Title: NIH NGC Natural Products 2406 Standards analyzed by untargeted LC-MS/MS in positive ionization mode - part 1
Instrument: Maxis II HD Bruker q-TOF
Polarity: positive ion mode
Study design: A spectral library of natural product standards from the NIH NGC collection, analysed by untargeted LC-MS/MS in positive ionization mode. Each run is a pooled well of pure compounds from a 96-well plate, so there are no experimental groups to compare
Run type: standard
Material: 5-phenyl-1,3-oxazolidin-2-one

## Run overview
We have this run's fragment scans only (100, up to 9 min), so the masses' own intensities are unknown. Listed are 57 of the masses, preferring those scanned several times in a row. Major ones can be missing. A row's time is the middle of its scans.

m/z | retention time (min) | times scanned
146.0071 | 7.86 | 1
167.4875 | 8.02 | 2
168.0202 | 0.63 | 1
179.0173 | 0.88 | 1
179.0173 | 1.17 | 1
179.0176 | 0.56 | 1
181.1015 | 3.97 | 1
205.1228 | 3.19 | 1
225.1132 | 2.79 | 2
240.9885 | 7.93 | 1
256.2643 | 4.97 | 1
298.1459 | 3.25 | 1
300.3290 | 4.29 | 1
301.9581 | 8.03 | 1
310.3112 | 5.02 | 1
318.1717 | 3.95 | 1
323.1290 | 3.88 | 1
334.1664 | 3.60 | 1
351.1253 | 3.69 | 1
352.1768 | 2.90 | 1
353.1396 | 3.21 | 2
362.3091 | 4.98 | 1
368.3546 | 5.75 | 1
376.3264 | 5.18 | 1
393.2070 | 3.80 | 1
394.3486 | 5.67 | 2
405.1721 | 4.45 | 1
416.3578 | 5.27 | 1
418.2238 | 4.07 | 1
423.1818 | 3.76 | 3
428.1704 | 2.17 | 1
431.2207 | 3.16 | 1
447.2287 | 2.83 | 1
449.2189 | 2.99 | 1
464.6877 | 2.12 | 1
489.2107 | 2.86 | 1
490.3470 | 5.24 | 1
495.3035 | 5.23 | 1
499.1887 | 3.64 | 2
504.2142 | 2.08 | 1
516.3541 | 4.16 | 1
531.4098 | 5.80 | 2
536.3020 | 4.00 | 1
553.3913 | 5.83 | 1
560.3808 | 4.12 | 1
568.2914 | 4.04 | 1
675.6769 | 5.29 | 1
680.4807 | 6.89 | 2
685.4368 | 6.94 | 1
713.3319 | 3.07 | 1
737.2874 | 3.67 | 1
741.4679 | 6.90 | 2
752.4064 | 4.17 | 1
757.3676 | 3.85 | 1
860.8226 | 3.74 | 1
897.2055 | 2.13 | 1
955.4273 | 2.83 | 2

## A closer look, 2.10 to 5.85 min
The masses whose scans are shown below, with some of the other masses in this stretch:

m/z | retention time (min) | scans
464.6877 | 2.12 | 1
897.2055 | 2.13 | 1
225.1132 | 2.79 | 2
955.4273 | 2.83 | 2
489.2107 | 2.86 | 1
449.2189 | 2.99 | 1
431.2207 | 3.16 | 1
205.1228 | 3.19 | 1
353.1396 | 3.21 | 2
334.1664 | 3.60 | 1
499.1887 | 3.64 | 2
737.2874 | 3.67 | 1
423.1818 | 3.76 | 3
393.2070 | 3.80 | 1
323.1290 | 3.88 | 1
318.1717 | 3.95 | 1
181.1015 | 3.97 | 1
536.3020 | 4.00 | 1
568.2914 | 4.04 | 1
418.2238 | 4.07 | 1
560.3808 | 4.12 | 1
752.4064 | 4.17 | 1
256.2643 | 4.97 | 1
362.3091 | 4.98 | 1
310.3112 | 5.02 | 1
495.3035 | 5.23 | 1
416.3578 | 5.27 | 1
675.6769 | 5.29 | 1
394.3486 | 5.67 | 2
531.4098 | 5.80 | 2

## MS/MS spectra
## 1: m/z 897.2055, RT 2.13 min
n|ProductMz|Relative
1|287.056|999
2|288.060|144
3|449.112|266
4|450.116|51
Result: Composition C42H41O22+; not identified further.
Fragment ions:
287.056 C15H11O6+

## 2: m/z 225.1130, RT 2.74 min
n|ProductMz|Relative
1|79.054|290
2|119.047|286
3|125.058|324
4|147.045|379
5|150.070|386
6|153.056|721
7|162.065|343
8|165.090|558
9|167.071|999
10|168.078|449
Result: Composition C12H17O4+; not identified further.
Fragment ions:
79.054 C6H7+
147.045 C9H7O2+
153.056 C8H9O3+
165.090 C10H13O2+
167.071 C9H11O3+
Possible structures (probability):
1-(2,4,5-trimethoxyphenyl)propane-1,2-diol, COc1cc(OC)c(C(O)C(C)O)cc1OC as [M+H-H2O]+ 0.09
Acoramone, COc1cc(OC)c(OC)cc1CC(C)=O as [M+H]+ 0.06
something else 0.85

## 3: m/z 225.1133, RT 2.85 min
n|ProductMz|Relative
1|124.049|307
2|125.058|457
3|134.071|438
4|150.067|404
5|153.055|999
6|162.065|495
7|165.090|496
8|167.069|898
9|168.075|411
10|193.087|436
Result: Composition C12H17O4+; not identified further. Class: Benzene and substituted derivatives.
Fragment ions:
125.058 C7H9O2+
153.055 C8H9O3+
165.090 C10H13O2+
167.069 C9H11O3+
193.087 C11H13O3+
Possible structures (probability):
1-(2,4,5-trimethoxyphenyl)propane-1,2-diol, COc1cc(OC)c(C(O)C(C)O)cc1OC as [M+H-H2O]+ 0.09
Acoramone, COc1cc(OC)c(OC)cc1CC(C)=O as [M+H]+ 0.06
something else 0.85

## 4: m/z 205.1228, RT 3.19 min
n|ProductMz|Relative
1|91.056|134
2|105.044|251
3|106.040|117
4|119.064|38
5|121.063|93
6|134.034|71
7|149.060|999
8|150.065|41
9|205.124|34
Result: Likely formula C13H16O2 ([M+H]+, ion C13H17O2+).
Fragment ions:
121.063 C8H9O+
149.060 C9H9O2+
205.124 precursor
Possible structures for C13H16O2 [M+H]+ (probability):
1-[4-hydroxy-3-(3-methylbut-2-enyl)phenyl]ethanone, CC(=O)c1ccc(O)c(CC=C(C)C)c1 0.31
something else 0.69

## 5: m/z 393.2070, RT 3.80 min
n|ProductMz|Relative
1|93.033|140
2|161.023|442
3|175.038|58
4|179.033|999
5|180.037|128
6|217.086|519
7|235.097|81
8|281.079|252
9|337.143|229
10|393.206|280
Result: Likely formula C25H28O4 ([M+H]+, ion C25H29O4+).
Fragment ions:
93.033 C6H5O+
161.023 C9H5O3+
175.038 C10H7O3+
179.033 C9H7O4+
217.086 C13H13O3+
235.097 C13H15O4+
281.079 C17H13O4+
337.143 C21H21O4+
393.206 precursor
Possible structures for C25H28O4 [M+H]+ (probability):
CC(C)=CCc1cc2c(c(CC=C(C)C)c1O)OC(c1ccc(O)cc1)CC2=O 0.06
CC(C)=CCc1cc(C(=O)C=Cc2ccc(O)cc2)c(O)c(CC=C(C)C)c1O 0.06
something else 0.88

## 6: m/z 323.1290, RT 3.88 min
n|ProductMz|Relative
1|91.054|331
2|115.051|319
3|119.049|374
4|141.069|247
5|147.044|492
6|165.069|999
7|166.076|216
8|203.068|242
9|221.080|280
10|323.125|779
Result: Likely formula C20H18O4 ([M+H]+, ion C20H19O4+). This scan alone may not settle the call.
Fragment ions:
91.054 C7H7+
119.049 C8H7O+
141.069 C11H9+
147.044 C9H7O2+
165.069 C13H9+
203.068 C12H11O3+
221.080 C12H13O4+
323.125 precursor
Possible structures for C20H18O4 [M+H]+ (probability):
Isobavachromene, CC1(C)C=Cc2c(ccc(C(=O)C=Cc3ccc(O)cc3)c2O)O1 0.32
something else 0.68

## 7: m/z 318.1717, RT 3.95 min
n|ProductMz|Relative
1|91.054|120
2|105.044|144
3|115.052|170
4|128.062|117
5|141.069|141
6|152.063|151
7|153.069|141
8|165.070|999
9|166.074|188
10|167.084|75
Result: Composition C18H24NO4+; not identified further.
Fragment ions:
91.054 C7H7+
141.069 C11H9+
153.069 C12H9+
165.070 C13H9+
167.084 C13H11+

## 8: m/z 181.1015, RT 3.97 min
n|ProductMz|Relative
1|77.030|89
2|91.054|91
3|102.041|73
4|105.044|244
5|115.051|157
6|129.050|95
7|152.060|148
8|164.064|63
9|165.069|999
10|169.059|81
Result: Ion formula probably C14H13+.
Fragment ions:
91.054 C7H7+
165.069 C13H9+

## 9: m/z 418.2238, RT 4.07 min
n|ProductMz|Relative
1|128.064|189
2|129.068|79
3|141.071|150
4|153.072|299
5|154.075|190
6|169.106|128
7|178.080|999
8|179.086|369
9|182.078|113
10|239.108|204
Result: Composition C23H32NO6+; not identified further. This scan alone may not settle the call. Much of the strong signal is not assigned to this ion.

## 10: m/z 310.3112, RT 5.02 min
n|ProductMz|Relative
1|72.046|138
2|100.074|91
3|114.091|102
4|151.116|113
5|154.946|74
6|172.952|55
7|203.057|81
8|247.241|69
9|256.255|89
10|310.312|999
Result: Ion formula probably C20H40NO+.

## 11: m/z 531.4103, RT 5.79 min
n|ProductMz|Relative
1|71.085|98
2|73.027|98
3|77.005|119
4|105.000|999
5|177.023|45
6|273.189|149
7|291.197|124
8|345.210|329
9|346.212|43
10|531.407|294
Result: Likely formula C30H58O5S ([M+H]+, ion C30H59O5S+).
Fragment ions:
71.085 C5H11+
73.027 C3H5O2+
77.005 C2H5OS+
105.000 C3H5O2S+
177.023 C6H9O4S+
273.189 C15H29O2S+
345.210 C18H33O4S+
531.407 precursor
Possible structures for C30H58O5S [M+H]+ (probability):
Didodecyl 3,3'-sulphinylbispropionate, CCCCCCCCCCCCOC(=O)CC[S+]([O-])CCC(=O)OCCCCCCCCCCCC 0.21
CCCCCCCCCCCCOC(=O)CCSCCC(=O)OCCCCCCC(O)CCCCC 0.12
something else 0.67

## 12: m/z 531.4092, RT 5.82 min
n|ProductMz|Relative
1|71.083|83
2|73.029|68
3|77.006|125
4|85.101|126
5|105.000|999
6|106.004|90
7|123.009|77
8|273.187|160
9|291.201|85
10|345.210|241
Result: Likely formula C30H58O5S ([M+H]+, ion C30H59O5S+).
Fragment ions:
73.029 C3H5O2+
77.006 C2H5OS+
85.101 C6H13+
105.000 C3H5O2S+
291.201 C15H31O3S+
345.210 C18H33O4S+
Possible structures for C30H58O5S [M+H]+ (probability):
Didodecyl 3,3'-sulphinylbispropionate, CCCCCCCCCCCCOC(=O)CC[S+]([O-])CCC(=O)OCCCCCCCCCCCC 0.44
CCCCCCCCCCCCOC(=O)CCSCCC(=O)OCCCCCCC(O)CCCCC 0.04
CCCCCCCCCCCCOC(=O)CCSCC(O)C(=O)OCCCCCCCCCCCC 0.03
CCCCCCCCCCCCOC(=O)CCSCCC(=O)OCCCCCCCCCCCCO (in silico) 0.03
something else 0.46

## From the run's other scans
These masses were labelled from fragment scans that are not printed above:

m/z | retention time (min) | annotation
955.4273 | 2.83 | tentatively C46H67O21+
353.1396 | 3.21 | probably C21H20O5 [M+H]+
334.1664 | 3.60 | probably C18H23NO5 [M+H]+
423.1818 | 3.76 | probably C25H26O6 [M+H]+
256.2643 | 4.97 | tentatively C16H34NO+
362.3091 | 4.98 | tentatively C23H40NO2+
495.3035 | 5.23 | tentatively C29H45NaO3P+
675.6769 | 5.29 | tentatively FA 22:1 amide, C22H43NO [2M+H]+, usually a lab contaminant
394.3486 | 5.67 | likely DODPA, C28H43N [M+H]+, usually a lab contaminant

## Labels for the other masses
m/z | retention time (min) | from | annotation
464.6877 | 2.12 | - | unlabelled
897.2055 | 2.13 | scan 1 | C42H41O22+
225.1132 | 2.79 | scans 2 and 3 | C12H17O4+
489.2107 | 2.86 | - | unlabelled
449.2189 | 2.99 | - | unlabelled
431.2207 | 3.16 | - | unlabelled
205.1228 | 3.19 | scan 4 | probably C13H16O2 [M+H]+
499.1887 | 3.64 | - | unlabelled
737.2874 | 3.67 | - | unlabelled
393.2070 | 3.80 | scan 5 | probably C25H28O4 [M+H]+
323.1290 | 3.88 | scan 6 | probably C20H18O4 [M+H]+
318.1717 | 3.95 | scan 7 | C18H24NO4+
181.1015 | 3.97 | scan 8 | tentatively C14H13+
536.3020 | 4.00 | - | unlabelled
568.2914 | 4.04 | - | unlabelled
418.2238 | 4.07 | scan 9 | probably C23H32NO6+ (the spectrum may be mixed)
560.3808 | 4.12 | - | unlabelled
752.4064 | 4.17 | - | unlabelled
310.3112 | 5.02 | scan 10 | tentatively C20H40NO+
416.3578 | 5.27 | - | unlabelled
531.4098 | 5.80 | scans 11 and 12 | probably C30H58O5S [M+H]+